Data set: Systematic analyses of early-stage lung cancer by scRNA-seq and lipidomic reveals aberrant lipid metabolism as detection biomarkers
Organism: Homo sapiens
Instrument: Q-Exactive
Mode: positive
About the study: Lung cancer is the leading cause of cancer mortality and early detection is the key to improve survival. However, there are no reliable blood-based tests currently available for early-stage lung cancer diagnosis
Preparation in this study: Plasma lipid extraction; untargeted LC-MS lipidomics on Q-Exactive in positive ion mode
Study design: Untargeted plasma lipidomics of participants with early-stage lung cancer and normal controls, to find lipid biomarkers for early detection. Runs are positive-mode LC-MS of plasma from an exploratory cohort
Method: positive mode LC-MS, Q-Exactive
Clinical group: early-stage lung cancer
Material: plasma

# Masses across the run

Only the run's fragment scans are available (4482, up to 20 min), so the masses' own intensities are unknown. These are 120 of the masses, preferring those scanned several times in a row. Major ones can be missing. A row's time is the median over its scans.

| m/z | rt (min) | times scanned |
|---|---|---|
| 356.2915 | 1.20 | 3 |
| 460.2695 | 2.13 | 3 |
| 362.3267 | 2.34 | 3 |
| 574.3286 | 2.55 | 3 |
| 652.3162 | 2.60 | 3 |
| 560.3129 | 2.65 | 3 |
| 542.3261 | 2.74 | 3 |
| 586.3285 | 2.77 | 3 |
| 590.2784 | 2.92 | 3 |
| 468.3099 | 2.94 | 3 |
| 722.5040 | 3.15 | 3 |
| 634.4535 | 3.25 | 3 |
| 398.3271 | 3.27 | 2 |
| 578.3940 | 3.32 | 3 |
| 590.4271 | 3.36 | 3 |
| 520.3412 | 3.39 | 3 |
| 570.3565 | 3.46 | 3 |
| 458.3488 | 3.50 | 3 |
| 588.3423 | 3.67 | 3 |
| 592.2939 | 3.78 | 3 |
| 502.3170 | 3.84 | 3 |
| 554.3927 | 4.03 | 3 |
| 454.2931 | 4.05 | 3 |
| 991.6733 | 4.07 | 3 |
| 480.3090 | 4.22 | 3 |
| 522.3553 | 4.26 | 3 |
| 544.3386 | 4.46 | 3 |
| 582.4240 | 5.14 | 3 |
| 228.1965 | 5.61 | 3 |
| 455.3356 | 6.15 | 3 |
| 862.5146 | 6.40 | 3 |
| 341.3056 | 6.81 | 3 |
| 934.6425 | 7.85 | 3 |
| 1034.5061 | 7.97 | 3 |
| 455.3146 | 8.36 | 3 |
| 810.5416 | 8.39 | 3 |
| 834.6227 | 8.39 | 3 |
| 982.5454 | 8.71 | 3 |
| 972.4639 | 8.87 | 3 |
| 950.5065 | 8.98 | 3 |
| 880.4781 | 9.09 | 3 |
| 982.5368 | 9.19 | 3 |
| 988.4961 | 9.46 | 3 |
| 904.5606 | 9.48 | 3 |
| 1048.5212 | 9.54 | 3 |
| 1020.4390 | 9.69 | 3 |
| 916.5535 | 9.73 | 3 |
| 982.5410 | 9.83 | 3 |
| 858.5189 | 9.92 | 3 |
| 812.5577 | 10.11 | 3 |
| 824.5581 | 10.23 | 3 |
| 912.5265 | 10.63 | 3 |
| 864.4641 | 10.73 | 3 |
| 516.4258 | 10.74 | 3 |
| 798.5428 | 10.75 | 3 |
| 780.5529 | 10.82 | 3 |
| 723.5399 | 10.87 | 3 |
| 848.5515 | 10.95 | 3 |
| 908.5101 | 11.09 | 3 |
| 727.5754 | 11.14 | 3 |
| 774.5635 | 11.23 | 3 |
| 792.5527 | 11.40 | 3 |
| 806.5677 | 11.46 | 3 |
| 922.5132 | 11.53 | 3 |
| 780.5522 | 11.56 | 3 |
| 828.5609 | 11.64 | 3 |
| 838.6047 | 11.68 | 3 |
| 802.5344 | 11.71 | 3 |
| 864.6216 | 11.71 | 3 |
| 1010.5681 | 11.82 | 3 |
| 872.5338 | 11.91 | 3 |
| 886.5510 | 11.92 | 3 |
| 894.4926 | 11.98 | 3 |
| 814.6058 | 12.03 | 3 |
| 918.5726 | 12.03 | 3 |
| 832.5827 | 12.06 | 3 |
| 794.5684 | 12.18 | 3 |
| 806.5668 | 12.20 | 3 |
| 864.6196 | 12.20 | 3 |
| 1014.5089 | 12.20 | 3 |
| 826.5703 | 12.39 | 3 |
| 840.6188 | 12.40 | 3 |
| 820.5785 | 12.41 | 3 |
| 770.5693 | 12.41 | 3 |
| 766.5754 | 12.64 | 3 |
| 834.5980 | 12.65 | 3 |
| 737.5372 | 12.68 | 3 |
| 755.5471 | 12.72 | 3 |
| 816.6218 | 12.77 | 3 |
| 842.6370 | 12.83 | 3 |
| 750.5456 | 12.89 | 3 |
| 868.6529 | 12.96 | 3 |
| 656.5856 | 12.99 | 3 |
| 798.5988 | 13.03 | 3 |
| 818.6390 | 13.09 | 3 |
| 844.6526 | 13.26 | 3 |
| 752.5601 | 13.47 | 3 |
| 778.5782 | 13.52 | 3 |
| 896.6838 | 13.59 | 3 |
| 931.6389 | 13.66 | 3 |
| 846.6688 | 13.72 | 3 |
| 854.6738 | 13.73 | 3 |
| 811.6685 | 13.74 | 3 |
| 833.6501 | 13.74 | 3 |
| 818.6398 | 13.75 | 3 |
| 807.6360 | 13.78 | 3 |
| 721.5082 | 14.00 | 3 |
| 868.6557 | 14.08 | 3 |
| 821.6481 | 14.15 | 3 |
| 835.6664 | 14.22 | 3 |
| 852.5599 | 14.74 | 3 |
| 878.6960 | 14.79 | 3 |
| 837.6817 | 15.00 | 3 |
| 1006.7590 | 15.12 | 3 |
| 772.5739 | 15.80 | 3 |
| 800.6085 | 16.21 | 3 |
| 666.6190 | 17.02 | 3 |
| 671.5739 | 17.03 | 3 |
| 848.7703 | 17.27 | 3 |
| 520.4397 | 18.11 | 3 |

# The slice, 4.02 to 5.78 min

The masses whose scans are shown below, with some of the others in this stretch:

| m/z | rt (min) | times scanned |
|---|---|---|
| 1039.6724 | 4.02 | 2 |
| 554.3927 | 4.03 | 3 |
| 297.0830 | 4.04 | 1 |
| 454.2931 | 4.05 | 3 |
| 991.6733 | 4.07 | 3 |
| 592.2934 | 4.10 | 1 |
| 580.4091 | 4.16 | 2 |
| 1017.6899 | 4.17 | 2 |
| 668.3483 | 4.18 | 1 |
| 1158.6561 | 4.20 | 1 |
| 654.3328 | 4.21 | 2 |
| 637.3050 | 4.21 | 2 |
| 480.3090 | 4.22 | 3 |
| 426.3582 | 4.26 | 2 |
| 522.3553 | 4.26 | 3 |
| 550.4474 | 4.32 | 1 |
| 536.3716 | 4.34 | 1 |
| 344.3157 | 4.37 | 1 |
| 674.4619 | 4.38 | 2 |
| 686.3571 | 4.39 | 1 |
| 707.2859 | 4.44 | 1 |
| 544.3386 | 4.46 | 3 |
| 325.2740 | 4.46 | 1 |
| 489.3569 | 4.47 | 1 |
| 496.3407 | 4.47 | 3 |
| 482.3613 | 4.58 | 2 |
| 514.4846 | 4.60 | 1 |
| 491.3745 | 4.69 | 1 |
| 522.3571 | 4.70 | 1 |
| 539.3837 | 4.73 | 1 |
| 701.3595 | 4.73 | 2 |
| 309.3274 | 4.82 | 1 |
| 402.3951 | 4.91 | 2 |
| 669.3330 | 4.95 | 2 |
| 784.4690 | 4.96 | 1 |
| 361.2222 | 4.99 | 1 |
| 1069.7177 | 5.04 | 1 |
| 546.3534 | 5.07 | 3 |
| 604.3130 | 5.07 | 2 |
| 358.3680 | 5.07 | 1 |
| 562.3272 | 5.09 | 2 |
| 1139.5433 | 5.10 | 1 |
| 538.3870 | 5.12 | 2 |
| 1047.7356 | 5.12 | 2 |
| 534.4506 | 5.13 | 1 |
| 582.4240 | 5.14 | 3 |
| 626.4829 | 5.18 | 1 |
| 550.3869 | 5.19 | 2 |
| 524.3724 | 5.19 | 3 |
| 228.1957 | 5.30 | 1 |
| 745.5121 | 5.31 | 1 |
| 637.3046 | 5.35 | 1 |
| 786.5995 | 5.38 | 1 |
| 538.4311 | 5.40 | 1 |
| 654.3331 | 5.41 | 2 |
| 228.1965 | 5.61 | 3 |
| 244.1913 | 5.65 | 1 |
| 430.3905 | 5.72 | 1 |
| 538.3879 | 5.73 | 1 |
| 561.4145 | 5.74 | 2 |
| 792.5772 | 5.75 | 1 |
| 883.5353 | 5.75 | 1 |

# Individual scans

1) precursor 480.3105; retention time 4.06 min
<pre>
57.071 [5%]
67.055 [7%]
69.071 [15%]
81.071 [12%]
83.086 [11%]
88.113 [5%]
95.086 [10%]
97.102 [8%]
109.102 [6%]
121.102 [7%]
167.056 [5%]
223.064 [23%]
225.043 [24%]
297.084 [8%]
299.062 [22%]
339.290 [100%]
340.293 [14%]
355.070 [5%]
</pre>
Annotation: lysophosphatidylethanolamine; LPE 18:1; C23H46NO7P; [M+H]+.
Peaks: 57.071: C4H9+; 67.055: C5H7+; 69.071: C5H9+; 81.071: C6H9+; 83.086: C6H11+; 88.113: C5H14N+; 95.086: C7H11+; 97.102: C7H13+; 109.102: C8H13+; 121.102: C9H13+; 339.290: C21H39O3+

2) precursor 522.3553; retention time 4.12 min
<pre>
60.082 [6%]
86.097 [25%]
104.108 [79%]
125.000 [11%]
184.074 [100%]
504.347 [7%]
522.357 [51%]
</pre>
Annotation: Level 3: LPC 18:1 | C26H52NO7P | [M+H]+.
Peaks: 60.082: C3H10N+; 86.097: C5H12N+; 104.108: C5H14NO+; 125.000: C2H6O4P+; 184.074: C5H15NO4P+; 504.347: C26H51NO6P+ (loss of H2O); 522.357: C26H53NO7P+ precursor

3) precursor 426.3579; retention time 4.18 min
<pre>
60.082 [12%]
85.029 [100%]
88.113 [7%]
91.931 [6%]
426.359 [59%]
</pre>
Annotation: Ion formula C25H48NO4+; adduct and structure open. (p = 1.00). Class: Fatty Acyls.
Peaks: 60.082: C3H10N+; 85.029: C4H5O2+; 88.113: C5H14N+; 426.359: C25H48NO4+ precursor

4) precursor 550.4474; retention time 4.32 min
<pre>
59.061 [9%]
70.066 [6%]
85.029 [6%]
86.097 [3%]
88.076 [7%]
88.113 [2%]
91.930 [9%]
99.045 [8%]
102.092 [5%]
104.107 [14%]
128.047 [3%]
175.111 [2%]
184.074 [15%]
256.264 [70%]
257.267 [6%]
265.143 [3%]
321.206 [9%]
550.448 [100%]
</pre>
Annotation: Best formula C33H59NO5 as [M+H]+; not identified further.
Peaks: 70.066: C4H8N+; 85.029: C4H5O2+; 86.097: C5H12N+; 88.076: C4H10NO+; 99.045: C5H7O2+; 102.092: C5H12NO+; 104.107: C5H14NO+; 256.264: C16H34NO+; 321.206: C19H29O4+; 550.448: C33H60NO5+ precursor

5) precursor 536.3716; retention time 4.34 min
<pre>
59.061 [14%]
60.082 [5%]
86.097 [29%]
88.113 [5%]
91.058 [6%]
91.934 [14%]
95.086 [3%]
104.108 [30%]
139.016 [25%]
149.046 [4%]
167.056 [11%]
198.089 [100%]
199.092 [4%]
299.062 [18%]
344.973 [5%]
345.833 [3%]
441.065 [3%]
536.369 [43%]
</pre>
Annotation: Ion formula C27H55NO7P+; adduct and structure open. (p = 0.99). Class: Glycerophospholipids.
Peaks: 60.082: C3H10N+; 86.097: C5H12N+; 88.113: C5H14N+; 104.108: C5H14NO+; 139.016: C3H8O4P+; 198.089: C6H17NO4P+; 536.369: C27H55NO7P+ precursor
Possible structures for C27H55NO7P [M]+ (probability): CCCCCCCCC=CCCCCCCCC(=O)OCC(O)COP(=O)(OC)OCC[N+](C)(C)C, p=47%; CCCCCCCCC=CCCCCCCCC(=O)OC(CO)COP(=O)(OC)OCC[N+](C)(C)C (in silico), p=5%; not listed, p=48%

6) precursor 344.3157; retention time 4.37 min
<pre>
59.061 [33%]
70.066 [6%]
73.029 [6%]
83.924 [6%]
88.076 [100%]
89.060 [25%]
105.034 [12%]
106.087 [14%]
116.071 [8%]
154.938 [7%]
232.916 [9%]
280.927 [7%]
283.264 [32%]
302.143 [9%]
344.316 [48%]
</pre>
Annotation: Likely formula C20H41NO3 ([M+H]+, ion C20H42NO3+). (p = 0.96). Class: Fatty Acyls.
Peaks: 70.066: C4H8N+; 73.029: C3H5O2+; 88.076: C4H10NO+; 106.087: C4H12NO2+; 116.071: C5H10NO2+; 283.264: C18H35O2+ (loss of C2H7NO); 344.316: C20H42NO3+ precursor
Possible structures for C20H41NO3 [M+H]+ (probability): N,N-bis(2-hydroxyethyl)hexadecanamide, CCCCCCCCCCCCCCCC(=O)N(CCO)CCO, p=50%; 2-(2-hydroxyethylamino)ethyl hexadecanoate, CCCCCCCCCCCCCCCC(=O)OCCNCCO (in silico), p=6%; not listed, p=44%

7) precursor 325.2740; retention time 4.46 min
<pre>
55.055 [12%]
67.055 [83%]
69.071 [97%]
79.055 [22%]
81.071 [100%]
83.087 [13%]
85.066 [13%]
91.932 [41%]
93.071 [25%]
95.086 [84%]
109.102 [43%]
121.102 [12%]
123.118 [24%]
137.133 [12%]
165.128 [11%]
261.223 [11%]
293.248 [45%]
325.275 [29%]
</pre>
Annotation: Ion formula C20H37O3+; adduct and structure open. (p = 0.99).
Peaks: 55.055: C4H7+; 67.055: C5H7+; 69.071: C5H9+; 79.055: C6H7+; 81.071: C6H9+; 83.087: C6H11+; 85.066: C5H9O+; 93.071: C7H9+; 95.086: C7H11+; 109.102: C8H13+; 121.102: C9H13+; 123.118: C9H15+; 137.133: C10H17+; 165.128: C11H17O+; 261.223: C18H29O+; 293.248: C19H33O2+ (loss of CH4O); 325.275: C20H37O3+ precursor

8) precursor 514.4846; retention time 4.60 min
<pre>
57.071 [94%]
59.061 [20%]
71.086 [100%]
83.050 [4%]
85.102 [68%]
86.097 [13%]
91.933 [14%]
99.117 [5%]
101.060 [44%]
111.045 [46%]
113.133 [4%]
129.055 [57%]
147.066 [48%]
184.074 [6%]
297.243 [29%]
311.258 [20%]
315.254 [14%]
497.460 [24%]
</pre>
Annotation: Likely formula C31H60O4 ([M+NH4]+, ion C31H64NO4+). (p = 0.99). Class: Fatty Acyls.
Peaks: 57.071: C4H9+; 71.086: C5H11+; 83.050: C5H7O+; 85.102: C6H13+; 99.117: C7H15+; 101.060: C5H9O2+; 111.045: C6H7O2+; 113.133: C8H17+; 129.055: C6H9O3+; 147.066: C6H11O4+; 315.254: C18H35O4+; 497.460: C31H61O4+ (loss of NH3)
Possible structures for C31H60O4 [M+NH4]+ (probability): 1-O-dodecyl 6-O-tridecyl hexanedioate, CCCCCCCCCCCCCOC(=O)CCCCC(=O)OCCCCCCCCCCCC, p=11%; CC(C)CCCCCCCCCCOC(=O)CCCCC(=O)OCCCCCCCCCC(C)C (in silico), p=4%; not listed, p=85%

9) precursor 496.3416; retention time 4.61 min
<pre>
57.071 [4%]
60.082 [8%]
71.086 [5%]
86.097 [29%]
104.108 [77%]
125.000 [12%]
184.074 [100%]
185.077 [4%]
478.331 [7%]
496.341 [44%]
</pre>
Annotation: Lipid: LPC 16:0 (C24H50NO7P, [M+H]+).
Peaks: 60.082: C3H10N+; 71.086: C5H11+; 86.097: C5H12N+; 104.108: C5H14NO+; 125.000: C2H6O4P+; 184.074: C5H15NO4P+; 478.331: C24H49NO6P+ (loss of H2O); 496.341: C24H51NO7P+ precursor

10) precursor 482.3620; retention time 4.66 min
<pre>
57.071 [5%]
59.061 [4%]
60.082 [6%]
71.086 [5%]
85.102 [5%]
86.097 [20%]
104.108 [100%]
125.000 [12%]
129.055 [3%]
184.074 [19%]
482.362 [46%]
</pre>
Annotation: LPC O-16:0, C24H52NO6P, [M+H]+ (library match). Branching and the place of the chain on the backbone are not determined. Belongs to ether lysophosphatidylcholine.
Peaks: 57.071: C4H9+; 60.082: C3H10N+; 71.086: C5H11+; 85.102: C6H13+; 86.097: C5H12N+; 104.108: C5H14NO+; 125.000: C2H6O4P+; 184.074: C5H15NO4P+; 482.362: C24H53NO6P+ precursor

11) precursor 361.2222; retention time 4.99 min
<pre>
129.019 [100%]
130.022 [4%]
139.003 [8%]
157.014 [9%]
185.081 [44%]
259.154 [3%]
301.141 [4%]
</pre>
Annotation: Level 2: Tributyl citrate | C18H32O7 | [M+H]+ | CCCCOC(=O)CC(O)(CC(=O)OCCCC)C(=O)OCCCC. Class: Organic acids and derivatives / Carboxylic acids and derivatives.
Peaks: 129.019: C5H5O4+; 157.014: C6H5O5+; 185.081: C9H13O4+

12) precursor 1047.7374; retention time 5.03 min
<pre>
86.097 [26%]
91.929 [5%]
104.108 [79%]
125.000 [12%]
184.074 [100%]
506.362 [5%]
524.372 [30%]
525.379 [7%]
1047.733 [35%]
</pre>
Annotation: Ion formula C52H109N2O14P2+; adduct and structure open. (p = 0.99). Class: Glycerophospholipids.
Peaks: 86.097: C5H12N+; 104.108: C5H14NO+; 184.074: C5H15NO4P+; 1047.733: C52H109N2O14P2+ precursor

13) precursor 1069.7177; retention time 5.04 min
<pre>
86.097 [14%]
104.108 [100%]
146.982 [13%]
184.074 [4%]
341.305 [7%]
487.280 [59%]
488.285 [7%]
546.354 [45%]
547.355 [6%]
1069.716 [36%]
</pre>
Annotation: Ion formula C52H108N2NaO14P2+; adduct and structure open. (p = 0.99). Class: Glycerophospholipids.
Peaks: 86.097: C5H12N+; 104.108: C5H14NO+; 341.305: C21H41O3+; 1069.716: C52H108N2NaO14P2+ precursor

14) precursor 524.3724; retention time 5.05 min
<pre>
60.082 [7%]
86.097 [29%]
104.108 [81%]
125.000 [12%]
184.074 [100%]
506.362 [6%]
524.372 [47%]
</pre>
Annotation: Fragments are those of a lysophosphatidylcholine. Mass fits LPC 18:0, C26H54NO7P, as [M+H]+.
Peaks: 60.082: C3H10N+; 86.097: C5H12N+; 104.108: C5H14NO+; 125.000: C2H6O4P+; 184.074: C5H15NO4P+; 506.362: C26H53NO6P+ (loss of H2O); 524.372: C26H55NO7P+ precursor

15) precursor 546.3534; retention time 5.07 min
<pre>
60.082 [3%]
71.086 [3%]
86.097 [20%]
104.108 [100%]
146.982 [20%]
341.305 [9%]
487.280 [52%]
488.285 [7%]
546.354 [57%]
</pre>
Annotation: Ion formula C26H54NNaO7P+; adduct and structure open. (p = 1.00). Class: Glycerophospholipids.
Peaks: 86.097: C5H12N+; 104.108: C5H14NO+; 146.982: C2H5NaO4P+; 341.305: C21H41O3+; 487.280: C23H45NaO7P+ (loss of C3H9N); 546.354: C26H54NNaO7P+ precursor

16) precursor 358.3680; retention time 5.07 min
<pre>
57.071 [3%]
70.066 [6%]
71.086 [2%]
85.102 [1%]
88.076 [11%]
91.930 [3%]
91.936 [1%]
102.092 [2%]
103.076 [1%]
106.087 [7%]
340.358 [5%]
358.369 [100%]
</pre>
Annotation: Ion formula C22H48NO2+; adduct and structure open. (p = 1.00).
Peaks: 57.071: C4H9+; 71.086: C5H11+; 85.102: C6H13+; 103.076: C5H11O2+; 340.358: C22H46NO+ (loss of H2O); 358.369: C22H48NO2+ precursor

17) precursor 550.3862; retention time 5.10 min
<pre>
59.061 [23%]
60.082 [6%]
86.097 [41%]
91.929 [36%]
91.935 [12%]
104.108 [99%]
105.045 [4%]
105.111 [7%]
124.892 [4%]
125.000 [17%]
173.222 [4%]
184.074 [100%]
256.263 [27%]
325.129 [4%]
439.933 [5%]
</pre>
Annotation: [M+H]+ of LPC 20:1, C28H56NO7P (rule-based lipid annotation).
Peaks: 60.082: C3H10N+; 86.097: C5H12N+; 104.108: C5H14NO+; 125.000: C2H6O4P+; 184.074: C5H15NO4P+; 256.263: C16H34NO+

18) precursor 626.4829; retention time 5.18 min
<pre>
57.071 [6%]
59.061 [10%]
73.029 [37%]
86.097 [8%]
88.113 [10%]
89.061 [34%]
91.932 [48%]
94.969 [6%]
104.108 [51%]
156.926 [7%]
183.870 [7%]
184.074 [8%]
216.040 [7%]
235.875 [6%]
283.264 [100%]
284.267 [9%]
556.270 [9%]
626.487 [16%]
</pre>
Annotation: Ion formula C32H68NO10+; adduct and structure open. (p = 0.99). Class: Fatty Acyls.
Peaks: 57.071: C4H9+; 73.029: C3H5O2+; 89.061: C4H9O2+; 283.264: C18H35O2+; 626.487: C32H68NO10+ precursor

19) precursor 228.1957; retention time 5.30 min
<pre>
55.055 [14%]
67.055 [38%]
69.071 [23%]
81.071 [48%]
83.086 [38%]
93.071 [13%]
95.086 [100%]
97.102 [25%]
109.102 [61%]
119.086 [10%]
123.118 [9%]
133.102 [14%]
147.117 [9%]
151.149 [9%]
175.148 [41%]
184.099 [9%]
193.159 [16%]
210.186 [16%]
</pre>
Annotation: Ion formula C13H26NO2+; adduct and structure open. (p = 1.00). Class: Fatty Acyls.
Peaks: 55.055: C4H7+; 67.055: C5H7+; 69.071: C5H9+; 81.071: C6H9+; 83.086: C6H11+; 93.071: C7H9+; 95.086: C7H11+; 97.102: C7H13+; 109.102: C8H13+; 119.086: C9H11+; 123.118: C9H15+; 133.102: C10H13+; 147.117: C11H15+; 151.149: C11H19+ (loss of C2H7NO2); 175.148: C13H19+ (loss of 2 H2O + NH3); 193.159: C13H21O+ (loss of H2O + NH3); 210.186: C13H24NO+ (loss of H2O)

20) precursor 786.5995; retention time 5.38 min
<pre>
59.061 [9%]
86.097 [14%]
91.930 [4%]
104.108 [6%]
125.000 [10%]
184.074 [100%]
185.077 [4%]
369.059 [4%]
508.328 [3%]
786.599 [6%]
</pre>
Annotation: Fragments are those of a phosphatidylcholine. Mass fits PC 36:2, C44H84NO8P, as [M+H]+.
Peaks: 86.097: C5H12N+; 104.108: C5H14NO+; 125.000: C2H6O4P+; 184.074: C5H15NO4P+; 786.599: C44H85NO8P+ precursor

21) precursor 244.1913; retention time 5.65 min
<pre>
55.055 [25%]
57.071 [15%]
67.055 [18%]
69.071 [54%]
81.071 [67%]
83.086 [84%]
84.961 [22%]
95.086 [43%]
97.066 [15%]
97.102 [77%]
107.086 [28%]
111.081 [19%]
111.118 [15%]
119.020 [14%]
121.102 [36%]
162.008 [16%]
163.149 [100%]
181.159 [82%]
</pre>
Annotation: Likely formula C13H25NO3 ([M+H]+, ion C13H26NO3+). (p = 0.89). Class: Fatty Acyls.
Peaks: 55.055: C4H7+; 57.071: C4H9+; 67.055: C5H7+; 69.071: C5H9+; 81.071: C6H9+; 83.086: C6H11+; 95.086: C7H11+; 97.066: C6H9O+; 97.102: C7H13+; 107.086: C8H11+; 111.081: C7H11O+; 111.118: C8H15+; 121.102: C9H13+; 163.149: C12H19+; 181.159: C12H21O+ (loss of CH5NO2)
Possible structures for C13H25NO3 [M+H]+ (probability): 13-amino-13-oxotridecanoic acid, NC(=O)CCCCCCCCCCCC(=O)O (in silico), p=13%; not listed, p=87%

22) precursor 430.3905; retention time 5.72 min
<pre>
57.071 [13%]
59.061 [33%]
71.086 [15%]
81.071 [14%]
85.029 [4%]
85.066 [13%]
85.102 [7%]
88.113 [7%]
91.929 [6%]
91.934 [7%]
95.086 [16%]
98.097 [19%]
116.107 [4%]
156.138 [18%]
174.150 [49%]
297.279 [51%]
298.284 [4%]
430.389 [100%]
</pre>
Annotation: Likely formula C25H51NO4 ([M+H]+, ion C25H52NO4+). (p = 0.95). Class: Fatty Acyls.
Peaks: 57.071: C4H9+; 71.086: C5H11+; 81.071: C6H9+; 85.029: C4H5O2+; 85.066: C5H9O+; 85.102: C6H13+; 88.113: C5H14N+; 95.086: C7H11+; 98.097: C6H12N+; 116.107: C6H14NO+; 156.138: C9H18NO+; 174.150: C9H20NO2+; 297.279: C19H37O2+; 430.389: C25H52NO4+ precursor
Possible structures for C25H51NO4 [M+H]+ (probability): CCCCCCCCCCCCCCCC(=O)OC(C)CN(CC(C)O)CC(C)O (in silico), p=19%; not listed, p=81%

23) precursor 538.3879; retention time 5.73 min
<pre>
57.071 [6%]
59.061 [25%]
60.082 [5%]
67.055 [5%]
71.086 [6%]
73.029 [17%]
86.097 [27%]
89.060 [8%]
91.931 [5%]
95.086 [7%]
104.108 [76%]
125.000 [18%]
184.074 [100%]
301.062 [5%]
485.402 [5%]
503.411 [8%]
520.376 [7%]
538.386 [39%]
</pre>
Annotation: lysophosphatidylcholine; LPC 19:0; C27H56NO7P; [M+H]+. Branching and the place of the chain on the backbone are not determined.
Peaks: 57.071: C4H9+; 60.082: C3H10N+; 67.055: C5H7+; 71.086: C5H11+; 73.029: C3H5O2+; 86.097: C5H12N+; 95.086: C7H11+; 104.108: C5H14NO+; 125.000: C2H6O4P+; 184.074: C5H15NO4P+; 520.376: C27H55NO6P+ (loss of H2O); 538.386: C27H57NO7P+ precursor

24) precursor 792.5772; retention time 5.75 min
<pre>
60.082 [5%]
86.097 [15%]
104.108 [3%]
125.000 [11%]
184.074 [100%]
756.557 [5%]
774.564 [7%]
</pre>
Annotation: Lipid PC 34:1;O2 (C42H82NO10P, [M+H]+); chains and positions are not fixed. (p = 0.94).
Peaks: 60.082: C3H10N+; 86.097: C5H12N+; 125.000: C2H6O4P+; 184.074: C5H15NO4P+; 756.557: C42H79NO8P+ (loss of 2 H2O); 774.564: C42H81NO9P+ (loss of H2O)

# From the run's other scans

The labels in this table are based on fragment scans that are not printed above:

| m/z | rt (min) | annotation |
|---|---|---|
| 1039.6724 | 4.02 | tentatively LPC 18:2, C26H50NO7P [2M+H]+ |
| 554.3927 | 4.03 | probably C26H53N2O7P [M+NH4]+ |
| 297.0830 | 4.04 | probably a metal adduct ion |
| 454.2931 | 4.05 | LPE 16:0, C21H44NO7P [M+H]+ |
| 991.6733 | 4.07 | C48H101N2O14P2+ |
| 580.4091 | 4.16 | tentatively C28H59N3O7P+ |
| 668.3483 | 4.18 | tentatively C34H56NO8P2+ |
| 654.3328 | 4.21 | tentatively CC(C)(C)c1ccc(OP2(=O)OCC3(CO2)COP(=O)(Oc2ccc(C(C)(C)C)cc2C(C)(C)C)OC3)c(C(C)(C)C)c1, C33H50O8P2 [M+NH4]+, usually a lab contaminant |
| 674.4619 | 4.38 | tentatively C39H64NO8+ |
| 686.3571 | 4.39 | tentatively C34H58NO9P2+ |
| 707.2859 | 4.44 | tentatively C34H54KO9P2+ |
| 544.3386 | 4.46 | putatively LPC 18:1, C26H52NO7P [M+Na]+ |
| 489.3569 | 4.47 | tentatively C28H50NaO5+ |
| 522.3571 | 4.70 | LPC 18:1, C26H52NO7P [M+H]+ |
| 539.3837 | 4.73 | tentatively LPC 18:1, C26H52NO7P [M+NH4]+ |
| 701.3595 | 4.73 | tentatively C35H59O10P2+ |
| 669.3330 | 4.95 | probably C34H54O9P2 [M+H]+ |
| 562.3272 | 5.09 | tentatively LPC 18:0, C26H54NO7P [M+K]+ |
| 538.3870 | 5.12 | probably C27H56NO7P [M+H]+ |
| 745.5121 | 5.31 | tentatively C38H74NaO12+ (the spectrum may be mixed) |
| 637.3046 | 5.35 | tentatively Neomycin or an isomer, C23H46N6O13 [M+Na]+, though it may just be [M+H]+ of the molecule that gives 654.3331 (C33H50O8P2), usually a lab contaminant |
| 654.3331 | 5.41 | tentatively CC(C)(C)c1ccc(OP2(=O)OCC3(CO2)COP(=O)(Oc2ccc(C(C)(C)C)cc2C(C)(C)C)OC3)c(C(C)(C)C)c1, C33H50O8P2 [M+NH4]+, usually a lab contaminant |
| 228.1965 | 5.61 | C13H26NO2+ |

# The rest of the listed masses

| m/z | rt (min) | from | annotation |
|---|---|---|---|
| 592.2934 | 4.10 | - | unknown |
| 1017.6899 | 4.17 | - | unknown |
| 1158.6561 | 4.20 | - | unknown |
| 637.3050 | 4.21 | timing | probably [M+H]+ of the molecule that gives 654.3328 (C33H50O8P2), usually a lab contaminant |
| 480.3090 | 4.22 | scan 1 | LPE 18:1, C23H46NO7P [M+H]+ |
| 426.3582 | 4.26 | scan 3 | C25H48NO4+ |
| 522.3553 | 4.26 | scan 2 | LPC 18:1, C26H52NO7P [M+H]+ |
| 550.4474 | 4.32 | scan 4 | probably C33H59NO5 [M+H]+ |
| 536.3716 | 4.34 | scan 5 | C27H55NO7P+ |
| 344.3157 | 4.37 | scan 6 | probably C20H41NO3 [M+H]+ |
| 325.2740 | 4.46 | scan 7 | C20H37O3+ |
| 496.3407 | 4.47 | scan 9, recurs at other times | LPC 16:0, C24H50NO7P [M+H]+ (perhaps background, or a peak's tail) |
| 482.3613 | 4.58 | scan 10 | putatively LPC O-16:0, C24H52NO6P [M+H]+ |
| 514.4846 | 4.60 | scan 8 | probably C31H60O4 [M+NH4]+ |
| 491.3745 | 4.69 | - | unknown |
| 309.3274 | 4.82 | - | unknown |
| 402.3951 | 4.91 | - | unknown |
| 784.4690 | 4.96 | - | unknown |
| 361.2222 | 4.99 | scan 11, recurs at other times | putatively Tributyl citrate, C18H32O7 [M+H]+, usually a lab contaminant (perhaps background, or a peak's tail) |
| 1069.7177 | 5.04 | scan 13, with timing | probably [2M+Na]+ of the molecule that gives 562.3272 (tentatively LPC 18:0) |
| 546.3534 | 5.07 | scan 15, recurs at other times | C26H54NNaO7P+ (perhaps background, or a peak's tail) |
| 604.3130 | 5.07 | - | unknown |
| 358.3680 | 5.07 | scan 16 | C22H48NO2+ |
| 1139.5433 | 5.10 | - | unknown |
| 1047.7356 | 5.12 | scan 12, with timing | probably [2M+H]+ of the molecule that gives 562.3272 (tentatively LPC 18:0) |
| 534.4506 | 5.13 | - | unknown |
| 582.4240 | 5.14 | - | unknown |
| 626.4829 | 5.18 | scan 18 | C32H68NO10+ |
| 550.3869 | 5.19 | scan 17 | LPC 20:1, C28H56NO7P [M+H]+ |
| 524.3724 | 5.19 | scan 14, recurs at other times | LPC 18:0, C26H54NO7P [M+H]+ (perhaps background, or a peak's tail) |
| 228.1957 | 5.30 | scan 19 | C13H26NO2+ |
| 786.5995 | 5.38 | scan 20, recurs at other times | PC 36:2, C44H84NO8P [M+H]+ (perhaps background, or a peak's tail) |
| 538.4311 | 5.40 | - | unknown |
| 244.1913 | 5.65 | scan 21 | probably C13H25NO3 [M+H]+ |
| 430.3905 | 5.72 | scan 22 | probably C25H51NO4 [M+H]+ |
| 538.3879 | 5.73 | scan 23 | LPC 19:0, C27H56NO7P [M+H]+ |
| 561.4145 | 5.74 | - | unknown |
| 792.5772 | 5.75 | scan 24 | PC 34:1;O2, C42H82NO10P [M+H]+ |
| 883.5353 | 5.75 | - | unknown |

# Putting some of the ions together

- At 4.21 min, 2 masses probably come from one molecule, tentatively CC(C)(C)c1ccc(OP2(=O)OCC3(CO2)COP(=O)(Oc2ccc(C(C)(C)C)cc2C(C)(C)C)OC3)c(C(C)(C)C)c1 (C33H50O8P2), usually a lab contaminant: 654.3328 [M+NH4]+ and 637.3050 [M+H]+.
- At 5.09 min, 3 masses probably come from one molecule, tentatively LPC 18:0 (C26H54NO7P): 562.3272 [M+K]+, 1047.7356 [2M+H]+ and 1069.7177 [2M+Na]+.